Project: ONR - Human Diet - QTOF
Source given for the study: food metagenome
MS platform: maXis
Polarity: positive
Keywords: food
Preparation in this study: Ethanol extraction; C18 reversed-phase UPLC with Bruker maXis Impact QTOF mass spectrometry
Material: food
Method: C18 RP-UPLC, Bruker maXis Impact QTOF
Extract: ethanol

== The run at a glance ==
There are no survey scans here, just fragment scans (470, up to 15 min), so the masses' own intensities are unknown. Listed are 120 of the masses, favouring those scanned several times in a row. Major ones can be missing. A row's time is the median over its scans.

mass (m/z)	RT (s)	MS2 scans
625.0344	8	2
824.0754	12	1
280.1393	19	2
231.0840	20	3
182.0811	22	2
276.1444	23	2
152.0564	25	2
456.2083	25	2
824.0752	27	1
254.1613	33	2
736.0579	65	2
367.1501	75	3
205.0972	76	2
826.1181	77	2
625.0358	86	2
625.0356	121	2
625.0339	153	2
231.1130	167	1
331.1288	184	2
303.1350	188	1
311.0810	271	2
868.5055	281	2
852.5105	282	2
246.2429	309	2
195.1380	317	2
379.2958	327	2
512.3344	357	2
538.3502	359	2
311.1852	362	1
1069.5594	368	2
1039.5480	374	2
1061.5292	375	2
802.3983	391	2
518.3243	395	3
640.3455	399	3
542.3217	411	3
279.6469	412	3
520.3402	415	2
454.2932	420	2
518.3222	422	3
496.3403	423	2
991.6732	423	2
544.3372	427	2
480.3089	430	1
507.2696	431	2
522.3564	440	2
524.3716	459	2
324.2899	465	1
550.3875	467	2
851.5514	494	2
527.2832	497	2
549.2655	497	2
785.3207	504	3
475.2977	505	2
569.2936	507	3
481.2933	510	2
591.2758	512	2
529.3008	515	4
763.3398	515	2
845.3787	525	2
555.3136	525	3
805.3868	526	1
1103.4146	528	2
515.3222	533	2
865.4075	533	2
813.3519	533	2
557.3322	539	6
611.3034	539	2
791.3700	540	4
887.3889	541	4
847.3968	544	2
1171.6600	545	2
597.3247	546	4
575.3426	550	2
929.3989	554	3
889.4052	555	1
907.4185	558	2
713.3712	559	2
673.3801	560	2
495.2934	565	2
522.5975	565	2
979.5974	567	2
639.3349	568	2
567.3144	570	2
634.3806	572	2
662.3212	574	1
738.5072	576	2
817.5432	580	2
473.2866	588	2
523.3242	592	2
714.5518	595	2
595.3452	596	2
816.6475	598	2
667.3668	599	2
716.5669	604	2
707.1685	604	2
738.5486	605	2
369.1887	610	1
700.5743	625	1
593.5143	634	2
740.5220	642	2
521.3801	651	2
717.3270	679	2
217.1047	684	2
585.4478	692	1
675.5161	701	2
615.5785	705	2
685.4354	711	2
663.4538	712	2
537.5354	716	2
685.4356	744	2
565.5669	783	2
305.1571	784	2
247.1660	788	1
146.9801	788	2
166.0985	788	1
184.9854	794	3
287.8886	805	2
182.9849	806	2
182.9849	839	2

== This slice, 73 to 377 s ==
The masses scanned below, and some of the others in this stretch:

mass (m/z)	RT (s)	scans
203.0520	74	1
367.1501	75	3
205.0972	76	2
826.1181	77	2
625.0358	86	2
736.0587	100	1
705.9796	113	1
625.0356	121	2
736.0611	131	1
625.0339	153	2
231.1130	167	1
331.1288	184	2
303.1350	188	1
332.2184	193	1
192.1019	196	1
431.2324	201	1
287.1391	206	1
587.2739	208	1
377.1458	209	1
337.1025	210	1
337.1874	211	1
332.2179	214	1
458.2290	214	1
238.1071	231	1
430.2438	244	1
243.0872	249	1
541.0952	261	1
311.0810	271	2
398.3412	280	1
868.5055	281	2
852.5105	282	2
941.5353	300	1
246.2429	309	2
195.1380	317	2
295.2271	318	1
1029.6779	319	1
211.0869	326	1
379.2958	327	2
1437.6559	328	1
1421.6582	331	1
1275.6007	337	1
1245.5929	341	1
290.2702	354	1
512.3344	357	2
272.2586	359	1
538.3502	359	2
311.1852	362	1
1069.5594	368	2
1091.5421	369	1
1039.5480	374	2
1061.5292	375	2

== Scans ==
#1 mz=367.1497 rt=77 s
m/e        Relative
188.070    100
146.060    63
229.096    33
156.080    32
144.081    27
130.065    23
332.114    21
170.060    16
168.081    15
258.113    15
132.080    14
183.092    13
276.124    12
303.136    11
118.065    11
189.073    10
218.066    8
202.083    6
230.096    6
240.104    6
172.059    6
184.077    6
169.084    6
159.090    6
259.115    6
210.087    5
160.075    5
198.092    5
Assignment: [M+H]+ of C17H22N2O7, probably 1-beta-D-Glucopyranosyl-L-tryptophan, NC(Cc1cn(C2OC(CO)C(O)C(O)C2O)c2ccccc12)C(=O)O. Estimated probability 0.71. Class: Nucleoside and nucleotide analogues.
Structure candidates for C17H22N2O7 [M+H]+, most likely first: 1-beta-D-Glucopyranosyl-L-tryptophan, NC(Cc1cn(C2OC(CO)C(O)C(O)C2O)c2ccccc12)C(=O)O, p=71%; Tryptophan 2-C-mannoside, NC(Cc1c(C2OC(CO)C(O)C(O)C2O)[nH]c2ccccc12)C(=O)O, p=9%; not listed, p=20%
Fragment ions: 118.065 = C8H8N+; 130.065 = C9H8N+ indolylmethyl (quinolinium); 132.080 = C9H10N+; 144.081 = C10H10N+; 146.060 = C9H8NO+; 156.080 = C11H10N+; 160.075 = C10H10NO+; 170.060 = C11H8NO+; 188.070 = C11H10NO2+; 218.066 = C8H12NO6+

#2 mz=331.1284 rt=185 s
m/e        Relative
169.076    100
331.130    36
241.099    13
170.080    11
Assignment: Neutral losses: C6H10O5 to 169.076. Fragments with one fitting formula: 169.076 C11H9N2+.

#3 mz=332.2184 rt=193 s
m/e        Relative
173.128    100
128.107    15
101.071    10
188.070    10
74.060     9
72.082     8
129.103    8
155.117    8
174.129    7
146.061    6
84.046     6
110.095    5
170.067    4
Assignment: Likely formula C15H29N3O5 ([M+H]+, ion C15H30N3O5+). Estimated probability 0.96.
Structure candidates for C15H29N3O5 [M+H]+, most likely first: Thr-Val-Ile, CCC(C)C(NC(=O)C(NC(=O)C(N)C(C)O)C(C)C)C(=O)O, p=19%; Thr-Val-Leu, CC(C)CC(NC(=O)C(NC(=O)C(N)C(C)O)C(C)C)C(=O)O, p=17%; not listed, p=64%
Fragment ions: 72.082 = C4H10N+; 74.060 = C3H8NO+; 101.071 = C4H9N2O+; 110.095 = C7H12N+; 128.107 = C7H14NO+; 155.117 = C8H15N2O+; 173.128 = C8H17N2O2+

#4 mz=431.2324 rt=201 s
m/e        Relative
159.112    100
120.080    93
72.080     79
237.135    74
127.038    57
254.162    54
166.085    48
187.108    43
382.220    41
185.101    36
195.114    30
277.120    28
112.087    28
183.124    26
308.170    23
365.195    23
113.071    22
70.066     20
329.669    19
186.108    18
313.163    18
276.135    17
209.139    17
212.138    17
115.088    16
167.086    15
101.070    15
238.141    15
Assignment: Fragments with one fitting formula: 159.112 C7H15N2O2+, 127.038 C6H7O3+, 113.071 C5H9N2O+, 112.087 C5H10N3+, 72.080 C4H10N+.

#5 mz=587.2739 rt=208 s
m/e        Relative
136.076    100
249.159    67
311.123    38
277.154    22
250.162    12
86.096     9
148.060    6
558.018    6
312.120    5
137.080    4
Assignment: Fragments with one fitting formula: 148.060 C5H10NO4+, 136.076 C8H10NO+, 86.096 C5H12N+.

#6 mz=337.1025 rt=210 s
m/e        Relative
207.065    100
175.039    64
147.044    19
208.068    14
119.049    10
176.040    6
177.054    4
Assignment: Ranked ion formulas (unconfirmed): C15H17N2O7+ 0.34.

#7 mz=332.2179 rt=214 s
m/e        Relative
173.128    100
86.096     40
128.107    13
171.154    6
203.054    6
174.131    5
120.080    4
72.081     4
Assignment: Likely formula C15H29N3O5 ([M+H]+, ion C15H30N3O5+). Estimated probability 0.96. Class: Carboxylic acids and derivatives.
Structure candidates for C15H29N3O5 [M+H]+, most likely first: Ser-Ile-Ile, CCC(C)C(NC(=O)C(NC(=O)C(N)CO)C(C)CC)C(=O)O, p=16%; Ser-Ile-Leu, CCC(C)C(NC(=O)C(N)CO)C(=O)NC(CC(C)C)C(=O)O, p=10%; Ser-Leu-Leu, CC(C)CC(NC(=O)C(CC(C)C)NC(=O)C(N)CO)C(=O)O, p=4%; Ser-Leu-Ile, CCC(C)C(NC(=O)C(CC(C)C)NC(=O)C(N)CO)C(=O)O, p=4%; not listed, p=66%
Fragment ions: 72.081 = C4H10N+; 86.096 = C5H12N+; 120.080 = C8H10N+; 128.107 = C7H14NO+; 173.128 = C8H17N2O2+

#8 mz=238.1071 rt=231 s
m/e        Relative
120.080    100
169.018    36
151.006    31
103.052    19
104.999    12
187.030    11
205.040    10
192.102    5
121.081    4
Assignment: Likely formula C12H15NO4 ([M+H]+, ion C12H16NO4+). Some main peaks are unassigned, so the spectrum may be mixed.

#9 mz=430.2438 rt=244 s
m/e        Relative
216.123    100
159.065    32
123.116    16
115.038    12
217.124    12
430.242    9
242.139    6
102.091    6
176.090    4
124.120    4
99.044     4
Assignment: [M+H]+ of C21H35NO8, probably COC(=O)CCC(=O)OCCN1C(C)(C)CC(OC(=O)CCC(=O)OC)CC1(C)C. Estimated probability 0.78. Class: Carboxylic acids and derivatives.
Structure candidates for C21H35NO8 [M+H]+, most likely first: COC(=O)CCC(=O)OCCN1C(C)(C)CC(OC(=O)CCC(=O)OC)CC1(C)C, p=78%; not listed, p=22%
Fragment ions: 99.044 = C5H7O2+; 102.091 = C5H12NO+; 115.038 = C5H7O3+; 123.116 = C9H15+; 159.065 = C7H11O4+; 216.123 = C10H18NO4+; 242.139 = C12H20NO4+; 430.242 = C21H36NO8+ precursor

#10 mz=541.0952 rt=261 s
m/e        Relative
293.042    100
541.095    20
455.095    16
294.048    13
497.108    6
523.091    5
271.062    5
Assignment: Tentatively Malonylgenistin, O=C(O)CC(=O)OCC1OC(Oc2cc(O)c3c(=O)c(-c4ccc(O)cc4)coc3c2)C(O)C(O)C1O or a related isomer (C24H22O13, [M+Na]+). This scan alone may not settle the call. Estimated probability 0.66.
Structure candidates for C24H22O13 [M+Na]+, most likely first: Malonylgenistin, O=C(O)CC(=O)OCC1OC(Oc2cc(O)c3c(=O)c(-c4ccc(O)cc4)coc3c2)C(O)C(O)C1O, p=19%; O=C(O)CC(=O)OCC1OC(Oc2cc(O)c3c(=O)cc(-c4ccc(O)cc4)oc3c2)C(O)C(O)C1O, p=13%; not listed, p=68%
Fragment ions: 293.042 = C15H10NaO5+; 541.095 = C24H22NaO13+ precursor

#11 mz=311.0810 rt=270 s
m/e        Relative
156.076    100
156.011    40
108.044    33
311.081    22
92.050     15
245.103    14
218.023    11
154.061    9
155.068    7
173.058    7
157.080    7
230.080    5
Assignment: [M+H]+ of C12H14N4O4S, probably Sulfadimethoxine, COc1cc(NS(=O)(=O)c2ccc(N)cc2)nc(OC)n1. Estimated probability 0.79. Class: Benzene and substituted derivatives.
Structure candidates for C12H14N4O4S [M+H]+, most likely first: Sulfadimethoxine, COc1cc(NS(=O)(=O)c2ccc(N)cc2)nc(OC)n1, p=79%; sulphamoprine, COc1cc(OC)nc(NS(=O)(=O)c2ccc(N)cc2)n1, p=9%; Sulfadoxine, COc1ncnc(NS(=O)(=O)c2ccc(N)cc2)c1OC, p=5%; not listed, p=7%
Fragment ions: 92.050 = C6H6N+; 108.044 = C6H6NO+; 154.061 = C6H8N3O2+; 156.011 = C6H6NO2S+; 156.076 = C6H10N3O2+; 218.023 = C6H8N3O4S+ (loss of C6H7N); 245.103 = C12H13N4O2+ (loss of H2O2S); 311.081 = C12H15N4O4S+ precursor

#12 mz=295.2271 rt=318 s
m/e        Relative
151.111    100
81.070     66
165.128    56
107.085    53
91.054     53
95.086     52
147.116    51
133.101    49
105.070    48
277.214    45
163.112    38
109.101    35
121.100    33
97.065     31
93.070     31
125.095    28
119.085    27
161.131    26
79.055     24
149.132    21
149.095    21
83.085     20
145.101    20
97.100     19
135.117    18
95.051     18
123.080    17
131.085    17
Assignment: A weak lead: FA 18:3;O, C18H30O3, [M+H]+. Estimated probability 0.69.
Fragment ions: 81.070 = C6H9+; 83.085 = C6H11+; 91.054 = C7H7+; 93.070 = C7H9+; 95.086 = C7H11+; 97.065 = C6H9O+; 97.100 = C7H13+; 105.070 = C8H9+; 107.085 = C8H11+; 109.101 = C8H13+; 119.085 = C9H11+; 121.100 = C9H13+; 123.080 = C8H11O+; 131.085 = C10H11+; 133.101 = C10H13+; 135.117 = C10H15+; 145.101 = C11H13+; 147.116 = C11H15+; 149.095 = C10H13O+; 149.132 = C11H17+; 151.111 = C10H15O+; 161.131 = C12H17+; 163.112 = C11H15O+

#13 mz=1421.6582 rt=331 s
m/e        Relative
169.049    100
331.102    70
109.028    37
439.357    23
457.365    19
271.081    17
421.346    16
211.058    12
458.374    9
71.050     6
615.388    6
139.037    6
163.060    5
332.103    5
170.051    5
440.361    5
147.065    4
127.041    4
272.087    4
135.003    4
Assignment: Fragments with one fitting formula: 169.049 C8H9O4+, 163.060 C6H11O5+, 109.028 C6H5O2+.

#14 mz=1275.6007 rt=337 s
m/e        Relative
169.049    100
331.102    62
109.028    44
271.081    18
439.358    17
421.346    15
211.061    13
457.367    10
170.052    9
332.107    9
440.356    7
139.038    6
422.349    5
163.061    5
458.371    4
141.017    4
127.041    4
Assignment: Likely Soyasaponin Af, CC(=O)OCC1OC(OC2C(O)COC(OC3C(O)C(C)(C)CC4C5=CCC6C7(C)CCC(OC8OC(C(=O)O)C(O)C(O)C8OC8OC(CO)C(O)C(O)C8O)C(C)(CO)C7CCC6(C)C5(C)CCC43C)C2O)C(OC(C)=O)C(OC(C)=O)C1OC(C)=O or a close isomer (C61H94O28, [M+H]+). Estimated probability 0.78. Class: Organooxygen compounds.
Fragment ions: 109.028 = C6H5O2+; 139.038 = C7H7O3+; 169.049 = C8H9O4+; 271.081 = C12H15O7+; 331.102 = C14H19O9+; 421.346 = C30H45O+; 457.367 = C30H49O3+

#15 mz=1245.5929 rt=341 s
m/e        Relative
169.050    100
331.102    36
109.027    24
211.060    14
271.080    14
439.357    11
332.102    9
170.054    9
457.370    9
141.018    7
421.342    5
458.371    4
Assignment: Tentatively Soyasaponin Ah, CC(=O)OCC1OC(OC2C(O)COC(OC3C(O)C(C)(C)CC4C5=CCC6C7(C)CCC(OC8OC(C(=O)O)C(O)C(O)C8OC8OCC(O)C(O)C8O)C(C)(CO)C7CCC6(C)C5(C)CCC43C)C2O)C(OC(C)=O)C(OC(C)=O)C1OC(C)=O or a related isomer (C60H92O27, [M+H]+). Estimated probability 0.69. Class: Prenol lipids.
Fragment ions: 109.027 = C6H5O2+; 141.018 = C6H5O4+; 169.050 = C8H9O4+; 211.060 = C10H11O5+; 271.080 = C12H15O7+; 331.102 = C14H19O9+; 439.357 = C30H47O2+

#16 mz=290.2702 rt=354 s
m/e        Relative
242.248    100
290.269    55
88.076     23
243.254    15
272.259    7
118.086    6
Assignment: Tentative composition C16H36NO3+. Estimated probability 0.50.
Structure candidates for C16H36NO3 [M]+, most likely first: dodecyl-hydroxy-bis(2-hydroxyethyl)azanium, CCCCCCCCCCCC[N+](O)(CCO)CCO, p=43%; not listed, p=57%
Fragment ions: 88.076 = C4H10NO+; 118.086 = C5H12NO2+; 242.248 = C15H32NO+ (loss of CH4O2); 290.269 = C16H36NO3+ precursor

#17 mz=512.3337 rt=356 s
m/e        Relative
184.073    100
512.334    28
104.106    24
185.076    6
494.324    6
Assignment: A weak lead: LPC 16:0;O, C24H50NO8P, [M+H]+. Estimated probability 0.99.
Fragment ions: 104.106 = C5H14NO+; 184.073 = C5H15NO4P+; 494.324 = C24H49NO7P+ (loss of H2O); 512.334 = C24H51NO8P+ precursor

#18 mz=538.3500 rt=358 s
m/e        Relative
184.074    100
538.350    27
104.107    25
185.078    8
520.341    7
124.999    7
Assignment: [M+H]+ of LPC 18:1;O, C26H52NO8P. Estimated probability 0.90.
Fragment ions: 104.107 = C5H14NO+; 124.999 = C2H6O4P+; 184.074 = C5H15NO4P+; 538.350 = C26H53NO8P+ precursor

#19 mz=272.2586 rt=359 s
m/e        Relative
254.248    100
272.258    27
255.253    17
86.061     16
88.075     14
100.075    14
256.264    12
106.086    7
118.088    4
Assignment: Likely formula C16H33NO2 ([M+H]+, ion C16H34NO2+). Estimated probability 0.79.
Structure candidates for C16H33NO2 [M+H]+, most likely first: CCCCCCCCCCCCN1CCOC(O)C1 (in silico), p=11%; not listed, p=89%
Fragment ions: 88.075 = C4H10NO+; 100.075 = C5H10NO+; 106.086 = C4H12NO2+; 254.248 = C16H32NO+ (loss of H2O); 272.258 = C16H34NO2+ precursor

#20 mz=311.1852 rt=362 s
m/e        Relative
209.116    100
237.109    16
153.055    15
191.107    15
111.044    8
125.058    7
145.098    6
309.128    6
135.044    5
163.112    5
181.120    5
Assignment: Likely formula C17H26O5 ([M+H]+, ion C17H27O5+). Estimated probability 0.89.
Fragment ions: 111.044 = C6H7O2+; 135.044 = C8H7O2+; 153.055 = C8H9O3+; 163.112 = C11H15O+; 191.107 = C12H15O2+; 209.116 = C12H17O3+

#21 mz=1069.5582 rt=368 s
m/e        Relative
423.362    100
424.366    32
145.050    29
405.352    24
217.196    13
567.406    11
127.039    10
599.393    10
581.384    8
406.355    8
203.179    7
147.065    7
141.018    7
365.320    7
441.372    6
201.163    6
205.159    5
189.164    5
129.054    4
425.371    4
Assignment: Likely Soyasaponin bg, CC1=C(O)C(=O)CC(OC2CC(C)(C)CC3C4=CCC5C6(C)CCC(OC7OC(C(=O)O)C(O)C(O)C7OC7OC(CO)C(O)C(O)C7OC7OC(C)C(O)C(O)C7O)C(C)(CO)C6CCC5(C)C4(C)CCC23C)O1 or a close isomer (C54H84O21, [M+H]+). Estimated probability 0.72.
Fragment ions: 127.039 = C6H7O3+; 129.054 = C6H9O3+; 141.018 = C6H5O4+; 145.050 = C6H9O4+; 147.065 = C6H11O4+; 189.164 = C14H21+; 201.163 = C15H21+; 203.179 = C15H23+; 205.159 = C14H21O+; 217.196 = C16H25+; 365.320 = C27H41+; 405.352 = C30H45+; 423.362 = C30H47O+; 441.372 = C30H49O2+; 599.393 = C36H55O7+

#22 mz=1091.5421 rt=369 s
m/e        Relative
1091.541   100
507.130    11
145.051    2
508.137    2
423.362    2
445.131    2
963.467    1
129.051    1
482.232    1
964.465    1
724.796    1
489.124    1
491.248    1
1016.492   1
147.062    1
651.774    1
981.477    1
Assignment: Appears at about the same time as scan 21, and the two masses fit one molecule, C54H84O21, as [M+H]+ there and [M+Na]+ here. Likely Soyasaponin bg, CC1=C(O)C(=O)CC(OC2CC(C)(C)CC3C4=CCC5C6(C)CCC(OC7OC(C(=O)O)C(O)C(O)C7OC7OC(CO)C(O)C(O)C7OC7OC(C)C(O)C(O)C7O)C(C)(CO)C6CCC5(C)C4(C)CCC23C)O1 or a close isomer (C54H84O21, [M+Na]+). Estimated probability 0.78. Class: Prenol lipids.
Fragment ions: 129.051 = C4H10NaO3+; 423.362 = C30H47O+; 445.131 = C17H26NaO12+; 491.248 = C23H39O11+; 507.130 = C18H28NaO15+; 508.137 = C27H24O10+•; 1091.541 = C54H84NaO21+ precursor

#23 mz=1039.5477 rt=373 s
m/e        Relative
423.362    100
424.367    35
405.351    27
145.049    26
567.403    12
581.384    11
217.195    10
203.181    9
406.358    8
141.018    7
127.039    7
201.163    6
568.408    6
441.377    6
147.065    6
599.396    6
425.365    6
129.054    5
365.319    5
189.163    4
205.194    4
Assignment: Likely 3-Rha(1-2)Ara(1-2)GluA-22-DDMP Soyasaponenol B (NMR), CC1=C(O)C(=O)CC(OC2CC(C)(C)CC3C4=CCC5C6(C)CCC(OC7OC(C(=O)O)C(O)C(O)C7OC7OCC(O)C(O)C7OC7OC(C)C(O)C(O)C7O)C(C)(CO)C6CCC5(C)C4(C)CCC23C)O1 or a close isomer (C53H82O20, [M+H]+). Estimated probability 0.80. Class: Organooxygen compounds.
Fragment ions: 127.039 = C6H7O3+; 129.054 = C6H9O3+; 141.018 = C6H5O4+; 145.049 = C6H9O4+; 147.065 = C6H11O4+; 189.163 = C14H21+; 201.163 = C15H21+; 205.194 = C15H25+; 217.195 = C16H25+; 365.319 = C27H41+; 405.351 = C30H45+; 423.362 = C30H47O+; 581.384 = C36H53O6+

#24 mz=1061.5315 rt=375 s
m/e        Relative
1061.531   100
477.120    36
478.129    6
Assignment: Comes out with scan 23, and together they fit one molecule, C53H82O20, as [M+H]+ there and [M+Na]+ here. Tentatively 3-Rha(1-2)Ara(1-2)GluA-22-DDMP Soyasaponenol B (NMR), CC1=C(O)C(=O)CC(OC2CC(C)(C)CC3C4=CCC5C6(C)CCC(OC7OC(C(=O)O)C(O)C(O)C7OC7OCC(O)C(O)C7OC7OC(C)C(O)C(O)C7O)C(C)(CO)C6CCC5(C)C4(C)CCC23C)O1 or a related isomer (C53H82O20, [M+Na]+). Estimated probability 0.55. Class: Organooxygen compounds. This scan alone may not settle the call.
Structure candidates for C53H82O20 [M+Na]+, most likely first: 3-Rha(1-2)Ara(1-2)GluA-22-DDMP Soyasaponenol B (NMR), CC1=C(O)C(=O)CC(OC2CC(C)(C)CC3C4=CCC5C6(C)CCC(OC7OC(C(=O)O)C(O)C(O)C7OC7OCC(O)C(O)C7OC7OC(C)C(O)C(O)C7O)C(C)(CO)C6CCC5(C)C4(C)CCC23C)O1, p=34%; not listed, p=66%
Fragment ions: 477.120 = C17H26NaO14+; 1061.531 = C53H82NaO20+ precursor

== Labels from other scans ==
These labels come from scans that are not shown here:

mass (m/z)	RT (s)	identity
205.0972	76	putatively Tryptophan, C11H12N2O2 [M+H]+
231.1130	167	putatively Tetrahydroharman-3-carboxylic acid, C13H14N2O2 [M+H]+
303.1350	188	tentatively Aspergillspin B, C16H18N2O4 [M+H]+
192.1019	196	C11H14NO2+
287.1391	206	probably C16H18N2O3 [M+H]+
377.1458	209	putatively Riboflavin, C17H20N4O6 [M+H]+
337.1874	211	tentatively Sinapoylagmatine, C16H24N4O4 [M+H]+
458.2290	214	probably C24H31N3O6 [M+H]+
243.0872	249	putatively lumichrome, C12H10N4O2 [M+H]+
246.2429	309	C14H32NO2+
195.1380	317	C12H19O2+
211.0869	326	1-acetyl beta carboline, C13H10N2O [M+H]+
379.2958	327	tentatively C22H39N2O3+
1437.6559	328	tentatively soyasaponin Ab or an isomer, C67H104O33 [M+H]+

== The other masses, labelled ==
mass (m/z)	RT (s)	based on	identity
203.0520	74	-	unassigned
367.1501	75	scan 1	likely 1-beta-D-Glucopyranosyl-L-tryptophan, C17H22N2O7 [M+H]+
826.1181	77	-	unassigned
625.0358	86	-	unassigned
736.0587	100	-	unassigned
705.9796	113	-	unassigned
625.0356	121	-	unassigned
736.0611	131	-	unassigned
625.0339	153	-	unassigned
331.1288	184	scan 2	unassigned
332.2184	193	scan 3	probably C15H29N3O5 [M+H]+
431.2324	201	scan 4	unassigned
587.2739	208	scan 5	unassigned
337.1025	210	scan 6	unassigned
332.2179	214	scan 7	probably C15H29N3O5 [M+H]+
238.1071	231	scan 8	probably C12H15NO4 [M+H]+ (the spectrum may be mixed)
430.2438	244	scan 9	likely COC(=O)CCC(=O)OCCN1C(C)(C)CC(OC(=O)CCC(=O)OC)CC1(C)C, C21H35NO8 [M+H]+, usually a lab contaminant
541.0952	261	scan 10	tentatively Malonylgenistin or an isomer, C24H22O13 [M+Na]+
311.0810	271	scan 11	likely Sulfadimethoxine, C12H14N4O4S [M+H]+, often an added standard
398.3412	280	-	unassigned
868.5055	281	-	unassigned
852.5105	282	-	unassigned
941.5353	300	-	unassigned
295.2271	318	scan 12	tentatively FA 18:3;O, C18H30O3 [M+H]+
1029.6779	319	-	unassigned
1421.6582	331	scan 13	unassigned
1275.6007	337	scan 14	likely Soyasaponin Af or an isomer, C61H94O28 [M+H]+
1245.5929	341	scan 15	tentatively Soyasaponin Ah or an isomer, C60H92O27 [M+H]+
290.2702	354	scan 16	tentatively C16H36NO3+
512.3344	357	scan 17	tentatively LPC 16:0;O, C24H50NO8P [M+H]+
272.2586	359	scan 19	probably C16H33NO2 [M+H]+
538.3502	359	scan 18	LPC 18:1;O, C26H52NO8P [M+H]+
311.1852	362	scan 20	probably C17H26O5 [M+H]+
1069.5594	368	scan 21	likely Soyasaponin bg or an isomer, C54H84O21 [M+H]+
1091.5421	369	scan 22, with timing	probably [M+Na]+ of the molecule that gives 1069.5594 (likely Soyasaponin bg or an isomer)
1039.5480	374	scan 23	likely 3-Rha(1-2)Ara(1-2)GluA-22-DDMP Soyasaponenol B (NMR) or an isomer, C53H82O20 [M+H]+
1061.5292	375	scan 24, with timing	probably [M+Na]+ of the molecule that gives 1039.5480 (C53H82O20)

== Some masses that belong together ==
- At 368 s, 2 masses probably come from one molecule, likely Soyasaponin bg or an isomer (C54H84O21): 1069.5594 [M+H]+ and 1091.5421 [M+Na]+.
- At 374 s, 2 masses probably come from one molecule, likely 3-Rha(1-2)Ara(1-2)GluA-22-DDMP Soyasaponenol B (NMR) or an isomer (C53H82O20): 1039.5480 [M+H]+ and 1061.5292 [M+Na]+.